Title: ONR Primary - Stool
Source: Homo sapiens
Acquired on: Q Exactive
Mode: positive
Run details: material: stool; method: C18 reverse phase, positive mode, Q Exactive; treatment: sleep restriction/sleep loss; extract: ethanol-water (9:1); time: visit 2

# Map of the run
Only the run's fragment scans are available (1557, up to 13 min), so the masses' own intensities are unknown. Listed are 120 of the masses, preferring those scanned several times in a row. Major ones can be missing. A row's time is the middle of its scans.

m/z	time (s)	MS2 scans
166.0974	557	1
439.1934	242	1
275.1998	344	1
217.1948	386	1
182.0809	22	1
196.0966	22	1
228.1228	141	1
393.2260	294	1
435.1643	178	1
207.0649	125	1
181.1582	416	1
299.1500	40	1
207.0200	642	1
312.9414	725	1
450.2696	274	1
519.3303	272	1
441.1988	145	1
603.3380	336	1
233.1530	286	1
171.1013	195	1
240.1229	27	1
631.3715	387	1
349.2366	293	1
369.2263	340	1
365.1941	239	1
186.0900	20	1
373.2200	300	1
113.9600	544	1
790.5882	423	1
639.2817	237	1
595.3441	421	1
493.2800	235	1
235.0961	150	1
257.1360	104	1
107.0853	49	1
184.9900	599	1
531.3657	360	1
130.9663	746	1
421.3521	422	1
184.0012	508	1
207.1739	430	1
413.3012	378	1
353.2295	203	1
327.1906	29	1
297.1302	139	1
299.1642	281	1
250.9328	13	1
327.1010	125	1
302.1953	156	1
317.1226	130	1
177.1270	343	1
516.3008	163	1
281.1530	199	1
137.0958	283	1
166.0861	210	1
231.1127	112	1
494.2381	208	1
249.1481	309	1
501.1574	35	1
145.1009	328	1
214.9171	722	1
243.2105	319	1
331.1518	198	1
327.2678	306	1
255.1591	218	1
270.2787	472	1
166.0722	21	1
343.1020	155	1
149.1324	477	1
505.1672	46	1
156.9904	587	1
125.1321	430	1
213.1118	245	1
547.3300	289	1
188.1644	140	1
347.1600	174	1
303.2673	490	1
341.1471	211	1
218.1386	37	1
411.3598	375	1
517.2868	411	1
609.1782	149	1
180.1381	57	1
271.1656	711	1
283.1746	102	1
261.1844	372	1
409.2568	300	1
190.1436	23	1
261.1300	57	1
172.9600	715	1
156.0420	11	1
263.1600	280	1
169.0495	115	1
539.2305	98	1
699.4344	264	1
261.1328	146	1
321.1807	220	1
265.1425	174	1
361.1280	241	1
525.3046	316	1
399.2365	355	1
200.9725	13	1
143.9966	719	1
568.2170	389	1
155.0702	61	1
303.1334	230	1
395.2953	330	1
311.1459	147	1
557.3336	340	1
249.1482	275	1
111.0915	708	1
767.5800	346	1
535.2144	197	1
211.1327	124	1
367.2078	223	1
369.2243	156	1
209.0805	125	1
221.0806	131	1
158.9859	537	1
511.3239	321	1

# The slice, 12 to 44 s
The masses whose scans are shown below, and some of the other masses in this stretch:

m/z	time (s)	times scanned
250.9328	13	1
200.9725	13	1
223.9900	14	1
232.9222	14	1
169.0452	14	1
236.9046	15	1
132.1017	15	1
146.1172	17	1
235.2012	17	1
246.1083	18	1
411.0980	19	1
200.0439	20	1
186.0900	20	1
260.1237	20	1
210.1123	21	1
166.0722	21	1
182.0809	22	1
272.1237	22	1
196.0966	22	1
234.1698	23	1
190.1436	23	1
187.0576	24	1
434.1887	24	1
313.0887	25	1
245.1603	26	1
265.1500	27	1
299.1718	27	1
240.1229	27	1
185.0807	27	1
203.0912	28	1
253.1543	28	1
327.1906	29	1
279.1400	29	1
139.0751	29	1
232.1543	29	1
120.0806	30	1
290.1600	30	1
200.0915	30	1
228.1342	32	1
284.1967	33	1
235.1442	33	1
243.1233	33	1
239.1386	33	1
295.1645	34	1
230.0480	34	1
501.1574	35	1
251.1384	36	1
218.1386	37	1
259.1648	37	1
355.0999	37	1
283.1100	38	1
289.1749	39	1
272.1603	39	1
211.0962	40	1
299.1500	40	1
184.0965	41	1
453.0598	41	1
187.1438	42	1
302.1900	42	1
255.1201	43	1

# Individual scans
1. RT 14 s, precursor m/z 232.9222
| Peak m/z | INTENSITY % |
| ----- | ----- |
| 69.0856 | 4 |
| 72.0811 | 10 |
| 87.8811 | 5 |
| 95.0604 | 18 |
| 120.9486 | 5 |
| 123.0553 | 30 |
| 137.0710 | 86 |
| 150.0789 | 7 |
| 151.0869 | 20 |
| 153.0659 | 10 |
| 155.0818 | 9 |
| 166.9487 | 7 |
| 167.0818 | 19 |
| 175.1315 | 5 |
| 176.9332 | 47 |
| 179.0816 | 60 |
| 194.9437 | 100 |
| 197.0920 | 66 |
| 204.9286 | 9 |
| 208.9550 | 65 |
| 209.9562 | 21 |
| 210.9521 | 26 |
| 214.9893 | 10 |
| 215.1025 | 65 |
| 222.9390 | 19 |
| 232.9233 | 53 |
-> Formula: undetermined. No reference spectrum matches.

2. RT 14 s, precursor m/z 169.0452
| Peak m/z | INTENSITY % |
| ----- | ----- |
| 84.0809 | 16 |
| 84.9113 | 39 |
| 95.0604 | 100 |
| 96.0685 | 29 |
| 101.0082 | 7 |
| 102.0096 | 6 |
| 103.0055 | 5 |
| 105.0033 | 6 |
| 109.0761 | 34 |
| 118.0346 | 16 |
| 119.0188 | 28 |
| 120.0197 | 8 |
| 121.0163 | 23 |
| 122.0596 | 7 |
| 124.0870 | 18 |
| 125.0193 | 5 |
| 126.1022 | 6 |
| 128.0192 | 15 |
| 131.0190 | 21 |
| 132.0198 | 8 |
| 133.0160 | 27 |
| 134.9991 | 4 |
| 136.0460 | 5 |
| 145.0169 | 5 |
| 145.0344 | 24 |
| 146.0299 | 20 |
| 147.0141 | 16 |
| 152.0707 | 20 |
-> Formula: undetermined. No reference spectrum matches.

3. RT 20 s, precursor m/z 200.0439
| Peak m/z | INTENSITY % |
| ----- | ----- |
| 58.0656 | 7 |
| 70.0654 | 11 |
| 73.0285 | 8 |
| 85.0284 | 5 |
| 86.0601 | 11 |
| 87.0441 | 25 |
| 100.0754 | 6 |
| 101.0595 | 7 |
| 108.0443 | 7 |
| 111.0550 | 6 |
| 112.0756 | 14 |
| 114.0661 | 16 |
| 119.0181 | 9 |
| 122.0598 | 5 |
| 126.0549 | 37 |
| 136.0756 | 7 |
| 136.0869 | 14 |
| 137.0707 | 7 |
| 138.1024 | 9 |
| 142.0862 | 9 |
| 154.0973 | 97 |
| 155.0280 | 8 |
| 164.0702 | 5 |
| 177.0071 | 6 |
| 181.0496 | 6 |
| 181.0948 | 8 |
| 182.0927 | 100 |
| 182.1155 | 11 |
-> Small ions: 137.0707 C7H9N2O+, 126.0549 C6H8NO2+, 122.0598 C7H8NO+, 108.0443 C6H6NO+. Formula: undetermined. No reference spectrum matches.

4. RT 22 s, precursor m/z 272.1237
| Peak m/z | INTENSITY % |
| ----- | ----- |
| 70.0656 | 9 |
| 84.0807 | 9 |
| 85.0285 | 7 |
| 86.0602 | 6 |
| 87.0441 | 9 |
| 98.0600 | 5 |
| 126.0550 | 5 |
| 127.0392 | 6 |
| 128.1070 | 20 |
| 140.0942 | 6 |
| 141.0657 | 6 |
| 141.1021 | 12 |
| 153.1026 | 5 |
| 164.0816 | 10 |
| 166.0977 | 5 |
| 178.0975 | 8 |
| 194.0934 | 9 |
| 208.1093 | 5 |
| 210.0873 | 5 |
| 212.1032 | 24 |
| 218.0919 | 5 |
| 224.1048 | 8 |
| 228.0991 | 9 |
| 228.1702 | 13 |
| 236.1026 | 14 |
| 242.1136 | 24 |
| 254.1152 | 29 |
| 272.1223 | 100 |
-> Neutral losses: CH2O to 242.1136, 2 H2O to 236.1026, 3 H2O to 218.0919, C2H4O2 to 212.1032. Small ions: 166.0977 C8H12N3O+, 153.1026 C8H13N2O+, 141.1021 C7H13N2O+, 141.0657 C6H9N2O2+, 128.1070 C7H14NO+, 127.0392 C6H7O3+, 126.0550 C6H8NO2+, 98.0600 C5H8NO+, 87.0441 C4H7O2+, 86.0602 C4H8NO+, 85.0285 C4H5O2+, 84.0807 C5H10N+, 70.0656 C4H8N+. Often a marker: 84.0807 (lysine or pipecolate immonium), 70.0656 (proline immonium); isomers are possible. Formula: undetermined. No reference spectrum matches.

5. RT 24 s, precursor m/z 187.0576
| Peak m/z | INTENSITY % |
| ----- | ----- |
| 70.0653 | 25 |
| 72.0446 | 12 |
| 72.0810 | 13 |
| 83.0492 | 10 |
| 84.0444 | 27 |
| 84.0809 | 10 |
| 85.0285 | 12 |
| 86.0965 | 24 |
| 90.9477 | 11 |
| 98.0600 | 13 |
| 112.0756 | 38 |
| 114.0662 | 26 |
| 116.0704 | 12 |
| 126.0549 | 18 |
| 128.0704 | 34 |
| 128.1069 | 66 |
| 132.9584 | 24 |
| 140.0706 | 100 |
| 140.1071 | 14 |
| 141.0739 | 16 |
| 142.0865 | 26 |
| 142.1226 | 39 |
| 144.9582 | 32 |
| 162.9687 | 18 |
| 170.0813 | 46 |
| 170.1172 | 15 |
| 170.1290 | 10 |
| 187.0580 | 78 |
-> Small ions: 114.0662 C4H8N3O+, 84.0444 C4H6NO+. Often a marker: 84.0444 (glutamate or glutamine fragment); isomers are possible. Formula: undetermined. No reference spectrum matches.

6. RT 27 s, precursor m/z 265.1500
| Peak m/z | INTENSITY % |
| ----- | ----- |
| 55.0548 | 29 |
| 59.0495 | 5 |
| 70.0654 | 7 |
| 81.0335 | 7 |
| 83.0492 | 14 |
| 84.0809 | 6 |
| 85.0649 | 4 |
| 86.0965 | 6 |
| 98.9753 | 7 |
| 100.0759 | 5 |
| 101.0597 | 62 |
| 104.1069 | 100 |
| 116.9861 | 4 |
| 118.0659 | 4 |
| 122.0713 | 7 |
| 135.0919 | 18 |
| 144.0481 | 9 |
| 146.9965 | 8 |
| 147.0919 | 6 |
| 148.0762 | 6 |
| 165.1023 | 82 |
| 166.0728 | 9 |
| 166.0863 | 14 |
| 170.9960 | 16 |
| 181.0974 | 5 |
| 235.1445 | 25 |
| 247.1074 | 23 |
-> Small ions: 147.0919 C9H11N2+, 135.0919 C8H11N2+, 122.0713 C6H8N3+, 104.1069 C5H14NO+, 86.0965 C5H12N+, 84.0809 C5H10N+, 70.0654 C4H8N+, 59.0495 C3H7O+, 55.0548 C4H7+. Often a marker: 104.1069 (choline); isomers are possible. Formula: undetermined. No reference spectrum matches.

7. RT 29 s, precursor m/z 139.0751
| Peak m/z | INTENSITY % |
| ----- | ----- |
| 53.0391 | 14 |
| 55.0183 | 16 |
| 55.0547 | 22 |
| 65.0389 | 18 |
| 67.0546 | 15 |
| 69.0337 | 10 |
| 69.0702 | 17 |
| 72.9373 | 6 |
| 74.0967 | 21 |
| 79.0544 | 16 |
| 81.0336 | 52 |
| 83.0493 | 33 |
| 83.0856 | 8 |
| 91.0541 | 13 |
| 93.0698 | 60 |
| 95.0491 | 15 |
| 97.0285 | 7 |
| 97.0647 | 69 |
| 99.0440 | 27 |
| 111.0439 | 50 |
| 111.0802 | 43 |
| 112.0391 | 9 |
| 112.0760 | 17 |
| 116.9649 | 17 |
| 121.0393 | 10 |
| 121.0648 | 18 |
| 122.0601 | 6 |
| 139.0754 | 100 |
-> Ion formula C8H11O2+; adduct and structure open.
Assigned peaks: 139.0754 C8H11O2+ (precursor); 121.0648 C8H9O+; 111.0802 C7H11O+; 111.0439 C6H7O2+; 99.0440 C5H7O2+; 97.0647 C6H9O+; 97.0285 C5H5O2+; 95.0491 C6H7O+; 93.0698 C7H9+; 91.0541 C7H7+; 83.0856 C6H11+; 83.0493 C5H7O+; 81.0336 C5H5O+; 79.0544 C6H7+; 69.0702 C5H9+; 69.0337 C4H5O+; 67.0546 C5H7+; 65.0389 C5H5+; 55.0547 C4H7+; 55.0183 C3H3O+; 53.0391 C4H5+

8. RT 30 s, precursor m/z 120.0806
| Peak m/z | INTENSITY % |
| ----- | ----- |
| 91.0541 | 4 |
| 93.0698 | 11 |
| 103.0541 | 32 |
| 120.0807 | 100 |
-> Ion formula C8H10N+; adduct and structure open.
Assigned peaks: 120.0807 C8H10N+ (precursor); 103.0541 C8H7+; 93.0698 C7H9+; 91.0541 C7H7+

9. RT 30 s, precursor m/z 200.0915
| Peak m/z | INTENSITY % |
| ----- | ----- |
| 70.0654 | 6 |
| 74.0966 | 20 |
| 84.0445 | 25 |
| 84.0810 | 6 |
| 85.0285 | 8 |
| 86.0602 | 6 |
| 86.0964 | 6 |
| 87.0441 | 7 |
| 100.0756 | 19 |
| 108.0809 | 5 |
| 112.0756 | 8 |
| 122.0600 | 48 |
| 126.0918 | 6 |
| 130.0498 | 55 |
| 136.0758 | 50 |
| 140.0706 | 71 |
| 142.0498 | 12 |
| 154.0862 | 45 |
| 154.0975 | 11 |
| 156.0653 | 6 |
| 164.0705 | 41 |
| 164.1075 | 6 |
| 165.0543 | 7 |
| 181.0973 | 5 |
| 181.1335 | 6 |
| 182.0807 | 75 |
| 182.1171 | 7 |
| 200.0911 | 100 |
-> Ion formula C9H14NO4+; adduct and structure open.
Assigned peaks: 200.0911 C9H14NO4+ (precursor); 182.0807 C9H12NO3+; 165.0543 C9H9O3+; 164.0705 C9H10NO2+; 156.0653 C7H10NO3+; 154.0862 C8H12NO2+; 142.0498 C6H8NO3+; 140.0706 C7H10NO2+; 136.0758 C8H10NO+; 130.0498 C5H8NO3+; 126.0918 C7H12NO+; 122.0600 C7H8NO+; 112.0756 C6H10NO+; 108.0809 C7H10N+; 100.0756 C5H10NO+; 87.0441 C4H7O2+; 86.0964 C5H12N+; 86.0602 C4H8NO+; 85.0285 C4H5O2+; 84.0810 C5H10N+; 84.0445 C4H6NO+; 70.0654 C4H8N+

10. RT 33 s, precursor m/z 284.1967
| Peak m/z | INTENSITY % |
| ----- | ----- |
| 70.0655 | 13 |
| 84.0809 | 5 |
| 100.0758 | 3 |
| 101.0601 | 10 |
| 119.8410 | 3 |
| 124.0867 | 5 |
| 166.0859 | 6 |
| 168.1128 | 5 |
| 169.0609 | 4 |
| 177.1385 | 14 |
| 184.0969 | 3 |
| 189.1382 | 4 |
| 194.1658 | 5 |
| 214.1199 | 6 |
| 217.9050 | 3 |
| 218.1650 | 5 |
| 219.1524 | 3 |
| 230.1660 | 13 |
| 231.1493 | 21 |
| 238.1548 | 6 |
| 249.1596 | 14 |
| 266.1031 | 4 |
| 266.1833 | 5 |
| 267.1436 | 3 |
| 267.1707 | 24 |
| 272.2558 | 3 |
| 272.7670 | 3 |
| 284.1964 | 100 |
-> Ion formula probably C14H26N3O3+.
Assigned peaks: 284.1964 C14H26N3O3+ (precursor); 267.1707 C14H23N2O3+; 249.1596 C14H21N2O2+; 238.1548 C12H20N3O2+; 231.1493 C14H19N2O+; 230.1660 C14H20N3+; 218.1650 C13H20N3+; 194.1658 C11H20N3+; 189.1382 C12H17N2+; 184.0969 C9H14NO3+; 177.1385 C11H17N2+; 169.0609 C7H9N2O3+; 168.1128 C8H14N3O+; 166.0859 C9H12NO2+; 124.0867 C6H10N3+; 101.0601 C5H9O2+; 100.0758 C5H10NO+; 84.0809 C5H10N+; 70.0655 C4H8N+

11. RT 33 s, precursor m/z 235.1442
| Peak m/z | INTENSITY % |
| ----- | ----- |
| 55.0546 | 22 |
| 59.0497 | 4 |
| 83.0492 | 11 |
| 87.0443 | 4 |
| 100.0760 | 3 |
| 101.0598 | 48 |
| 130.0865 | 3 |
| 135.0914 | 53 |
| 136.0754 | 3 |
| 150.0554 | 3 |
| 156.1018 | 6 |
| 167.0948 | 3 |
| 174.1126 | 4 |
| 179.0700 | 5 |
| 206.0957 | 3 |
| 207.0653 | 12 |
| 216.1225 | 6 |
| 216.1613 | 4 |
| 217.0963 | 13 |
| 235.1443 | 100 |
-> Ion formula C13H19N2O2+; adduct and structure open.
Assigned peaks: 235.1443 C13H19N2O2+ (precursor); 156.1018 C8H14NO2+; 150.0554 C8H8NO2+; 136.0754 C8H10NO+; 135.0914 C8H11N2+; 130.0865 C6H12NO2+; 101.0598 C5H9O2+; 100.0760 C5H10NO+; 87.0443 C4H7O2+; 83.0492 C5H7O+; 59.0497 C3H7O+; 55.0546 C4H7+

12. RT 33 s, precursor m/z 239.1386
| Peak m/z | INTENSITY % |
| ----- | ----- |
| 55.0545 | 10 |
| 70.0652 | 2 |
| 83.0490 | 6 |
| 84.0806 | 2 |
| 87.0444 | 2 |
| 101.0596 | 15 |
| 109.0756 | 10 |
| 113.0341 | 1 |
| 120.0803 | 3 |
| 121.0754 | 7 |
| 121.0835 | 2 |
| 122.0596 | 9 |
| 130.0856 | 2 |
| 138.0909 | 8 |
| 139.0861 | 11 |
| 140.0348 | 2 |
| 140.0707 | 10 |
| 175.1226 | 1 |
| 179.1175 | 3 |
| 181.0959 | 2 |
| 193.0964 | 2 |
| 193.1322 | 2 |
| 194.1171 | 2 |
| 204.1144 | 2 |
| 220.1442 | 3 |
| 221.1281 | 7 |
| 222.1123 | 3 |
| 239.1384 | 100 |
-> Ion formula C12H19N2O3+; adduct and structure open.
Assigned peaks: 239.1384 C12H19N2O3+ (precursor); 222.1123 C12H16NO3+; 221.1281 C12H17N2O2+; 194.1171 C11H16NO2+; 193.0964 C10H13N2O2+; 179.1175 C10H15N2O+; 175.1226 C11H15N2+; 140.0707 C7H10NO2+; 140.0348 C6H6NO3+; 139.0861 C7H11N2O+; 138.0909 C8H12NO+; 130.0856 C6H12NO2+; 122.0596 C7H8NO+; 121.0754 C7H9N2+; 120.0803 C8H10N+; 113.0341 C4H5N2O2+; 109.0756 C6H9N2+; 101.0596 C5H9O2+; 87.0444 C4H7O2+; 84.0806 C5H10N+; 83.0490 C5H7O+; 70.0652 C4H8N+; 55.0545 C4H7+

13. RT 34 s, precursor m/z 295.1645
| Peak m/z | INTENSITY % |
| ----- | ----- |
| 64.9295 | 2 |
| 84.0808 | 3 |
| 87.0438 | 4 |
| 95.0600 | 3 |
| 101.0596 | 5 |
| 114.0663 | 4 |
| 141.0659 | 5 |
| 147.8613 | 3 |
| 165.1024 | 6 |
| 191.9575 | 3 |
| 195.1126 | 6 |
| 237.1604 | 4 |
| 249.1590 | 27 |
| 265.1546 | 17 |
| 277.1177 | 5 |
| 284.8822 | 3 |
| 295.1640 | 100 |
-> Ion formula probably C15H23N2O4+.
Assigned peaks: 295.1640 C15H23N2O4+ (precursor); 265.1546 C14H21N2O3+; 249.1590 C14H21N2O2+; 237.1604 C13H21N2O2+; 195.1126 C10H15N2O2+; 165.1024 C9H13N2O+; 141.0659 C6H9N2O2+; 101.0596 C5H9O2+; 95.0600 C5H7N2+; 87.0438 C4H7O2+; 84.0808 C5H10N+

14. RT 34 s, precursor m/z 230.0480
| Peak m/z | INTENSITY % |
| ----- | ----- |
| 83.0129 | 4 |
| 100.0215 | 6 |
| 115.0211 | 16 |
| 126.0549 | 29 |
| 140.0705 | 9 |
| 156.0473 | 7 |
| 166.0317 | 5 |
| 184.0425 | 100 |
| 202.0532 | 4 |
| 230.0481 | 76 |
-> C9H12NO4S+; most likely C9H11NO4S as [M+H]+. No structure assigned. Likely class: Carboxylic acids and derivatives.
Structure candidates for C9H11NO4S [M+H]+, most likely first: 7% CC1=C(C)C(=O)N(C(CS)C(=O)O)C1=O (in silico); 5% CC1=C(O)C(=O)C2(C)SCC(C(=O)O)N12; 88% not listed
Assigned peaks: 230.0481 C9H12NO4S+ (precursor); 202.0532 C8H12NO3S+; 184.0425 C8H10NO2S+; 166.0317 C8H8NOS+; 156.0473 C7H10NOS+; 140.0705 C7H10NO2+; 126.0549 C6H8NO2+; 115.0211 C5H7OS+; 100.0215 C4H6NS+; 83.0129 C4H3O2+

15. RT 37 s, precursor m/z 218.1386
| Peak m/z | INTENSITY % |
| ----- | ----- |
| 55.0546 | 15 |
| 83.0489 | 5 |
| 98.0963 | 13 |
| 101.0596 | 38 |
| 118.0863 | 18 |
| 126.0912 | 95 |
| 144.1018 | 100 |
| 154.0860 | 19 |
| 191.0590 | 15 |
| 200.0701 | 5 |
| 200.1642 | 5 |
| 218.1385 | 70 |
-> Ion formula C10H20NO4+; adduct and structure open. Likely class: Carboxylic acids and derivatives.
Assigned peaks: 218.1385 C10H20NO4+ (precursor); 154.0860 C8H12NO2+; 144.1018 C7H14NO2+; 126.0912 C7H12NO+; 118.0863 C5H12NO2+; 101.0596 C5H9O2+; 98.0963 C6H12N+; 83.0489 C5H7O+; 55.0546 C4H7+

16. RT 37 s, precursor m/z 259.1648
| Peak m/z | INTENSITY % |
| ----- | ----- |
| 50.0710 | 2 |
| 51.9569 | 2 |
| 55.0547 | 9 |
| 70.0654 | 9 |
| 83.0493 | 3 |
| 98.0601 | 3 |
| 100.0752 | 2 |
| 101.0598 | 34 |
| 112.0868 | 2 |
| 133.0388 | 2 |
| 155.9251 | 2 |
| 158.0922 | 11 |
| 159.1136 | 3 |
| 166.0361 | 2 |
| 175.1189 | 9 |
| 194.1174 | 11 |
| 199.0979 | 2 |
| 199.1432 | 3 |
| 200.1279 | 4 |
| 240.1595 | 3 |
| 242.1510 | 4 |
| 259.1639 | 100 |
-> Ion formula probably C12H23N2O4+.
Assigned peaks: 259.1639 C12H23N2O4+ (precursor); 200.1279 C10H18NO3+; 199.1432 C10H19N2O2+; 194.1174 C11H16NO2+; 159.1136 C7H15N2O2+; 133.0388 C7H5N2O+; 101.0598 C5H9O2+; 100.0752 C5H10NO+; 98.0601 C5H8NO+; 83.0493 C5H7O+; 70.0654 C4H8N+; 55.0547 C4H7+

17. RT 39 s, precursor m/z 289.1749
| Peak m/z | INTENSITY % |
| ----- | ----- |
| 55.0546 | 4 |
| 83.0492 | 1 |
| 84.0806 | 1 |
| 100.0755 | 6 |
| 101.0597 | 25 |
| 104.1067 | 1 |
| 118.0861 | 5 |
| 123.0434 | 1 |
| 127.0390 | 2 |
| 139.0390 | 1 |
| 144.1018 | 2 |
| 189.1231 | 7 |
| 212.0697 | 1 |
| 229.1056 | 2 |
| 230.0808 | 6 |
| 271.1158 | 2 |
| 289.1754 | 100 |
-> Ion formula C13H25N2O5+; adduct and structure open.
Assigned peaks: 289.1754 C13H25N2O5+ (precursor); 189.1231 C8H17N2O3+; 144.1018 C7H14NO2+; 139.0390 C7H7O3+; 127.0390 C6H7O3+; 123.0434 C7H7O2+; 118.0861 C5H12NO2+; 104.1067 C5H14NO+; 101.0597 C5H9O2+; 100.0755 C5H10NO+; 84.0806 C5H10N+; 83.0492 C5H7O+; 55.0546 C4H7+

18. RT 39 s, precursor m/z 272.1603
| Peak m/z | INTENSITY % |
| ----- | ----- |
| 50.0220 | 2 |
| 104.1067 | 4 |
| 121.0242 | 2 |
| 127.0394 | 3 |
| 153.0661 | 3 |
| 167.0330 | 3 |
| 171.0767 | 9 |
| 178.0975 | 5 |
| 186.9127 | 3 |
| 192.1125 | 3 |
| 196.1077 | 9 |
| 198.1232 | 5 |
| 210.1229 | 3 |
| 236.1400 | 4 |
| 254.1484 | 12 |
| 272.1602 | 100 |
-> Ion formula probably C12H22N3O4+.
Assigned peaks: 272.1602 C12H22N3O4+ (precursor); 236.1400 C12H18N3O2+; 210.1229 C10H16N3O2+; 198.1232 C9H16N3O2+; 196.1077 C9H14N3O2+; 192.1125 C10H14N3O+; 178.0975 C9H12N3O+; 171.0767 C7H11N2O3+; 153.0661 C7H9N2O2+; 127.0394 C6H7O3+; 121.0242 C2H5N2O4+; 104.1067 C5H14NO+

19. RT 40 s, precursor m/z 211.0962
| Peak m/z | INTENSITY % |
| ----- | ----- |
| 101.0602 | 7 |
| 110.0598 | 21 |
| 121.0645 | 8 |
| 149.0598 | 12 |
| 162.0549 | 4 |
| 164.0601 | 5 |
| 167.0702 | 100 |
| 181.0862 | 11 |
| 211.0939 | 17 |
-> Ion formula C11H15O4+; adduct and structure open.
Assigned peaks: 211.0939 C11H15O4+ (precursor); 181.0862 C10H13O3+; 167.0702 C9H11O3+; 149.0598 C9H9O2+; 121.0645 C8H9O+; 101.0602 C5H9O2+

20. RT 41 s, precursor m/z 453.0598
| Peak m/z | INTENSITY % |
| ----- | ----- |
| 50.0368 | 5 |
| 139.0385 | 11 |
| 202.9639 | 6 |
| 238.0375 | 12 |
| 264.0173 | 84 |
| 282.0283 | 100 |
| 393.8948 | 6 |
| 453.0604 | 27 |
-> Candidate ion formulas, none certain: C18H17N2O10S+, score 0.37. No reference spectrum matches.

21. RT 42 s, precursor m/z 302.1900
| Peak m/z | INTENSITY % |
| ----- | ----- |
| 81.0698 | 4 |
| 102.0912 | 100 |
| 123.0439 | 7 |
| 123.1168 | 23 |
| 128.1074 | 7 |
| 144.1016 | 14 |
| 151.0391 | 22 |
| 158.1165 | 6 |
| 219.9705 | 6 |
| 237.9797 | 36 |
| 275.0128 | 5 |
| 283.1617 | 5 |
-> Small ions: 144.1016 C7H14NO2+, 128.1074 C7H14NO+, 123.1168 C9H15+, 102.0912 C5H12NO+. Formula: undetermined. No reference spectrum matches.

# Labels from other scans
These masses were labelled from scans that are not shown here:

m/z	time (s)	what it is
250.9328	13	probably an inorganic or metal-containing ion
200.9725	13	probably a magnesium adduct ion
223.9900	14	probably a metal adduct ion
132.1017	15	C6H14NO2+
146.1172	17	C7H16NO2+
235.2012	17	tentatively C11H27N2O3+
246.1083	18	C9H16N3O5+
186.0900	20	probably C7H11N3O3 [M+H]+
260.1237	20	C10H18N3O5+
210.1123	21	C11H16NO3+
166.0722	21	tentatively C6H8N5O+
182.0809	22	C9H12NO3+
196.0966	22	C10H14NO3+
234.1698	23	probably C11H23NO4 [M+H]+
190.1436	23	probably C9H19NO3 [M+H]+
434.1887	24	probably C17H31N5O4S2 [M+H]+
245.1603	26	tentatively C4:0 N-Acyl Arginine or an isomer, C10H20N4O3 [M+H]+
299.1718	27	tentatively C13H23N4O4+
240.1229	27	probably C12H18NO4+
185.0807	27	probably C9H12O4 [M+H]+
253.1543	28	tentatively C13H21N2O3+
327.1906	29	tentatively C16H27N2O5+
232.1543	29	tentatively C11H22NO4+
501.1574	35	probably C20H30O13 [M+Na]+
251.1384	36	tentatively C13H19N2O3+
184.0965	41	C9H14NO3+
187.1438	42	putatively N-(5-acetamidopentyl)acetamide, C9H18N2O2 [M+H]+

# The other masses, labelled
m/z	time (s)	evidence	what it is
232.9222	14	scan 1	unknown
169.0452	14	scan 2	unknown
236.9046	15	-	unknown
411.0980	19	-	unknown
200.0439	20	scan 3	unknown
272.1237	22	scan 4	unknown
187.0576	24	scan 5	unknown
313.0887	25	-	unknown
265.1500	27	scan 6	unknown
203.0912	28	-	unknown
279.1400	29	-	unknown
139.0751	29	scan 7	C8H11O2+
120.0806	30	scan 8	C8H10N+
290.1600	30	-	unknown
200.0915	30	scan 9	C9H14NO4+
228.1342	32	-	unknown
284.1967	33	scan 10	tentatively C14H26N3O3+
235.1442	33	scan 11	C13H19N2O2+
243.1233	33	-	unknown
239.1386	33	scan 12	C12H19N2O3+
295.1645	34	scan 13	tentatively C15H23N2O4+
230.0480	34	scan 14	probably C9H11NO4S [M+H]+
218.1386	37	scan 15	C10H20NO4+
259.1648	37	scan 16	tentatively C12H23N2O4+
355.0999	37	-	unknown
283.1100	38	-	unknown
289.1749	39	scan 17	C13H25N2O5+
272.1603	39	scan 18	tentatively C12H22N3O4+
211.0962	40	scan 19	C11H15O4+
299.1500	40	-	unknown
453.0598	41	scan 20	unknown
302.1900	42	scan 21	unknown
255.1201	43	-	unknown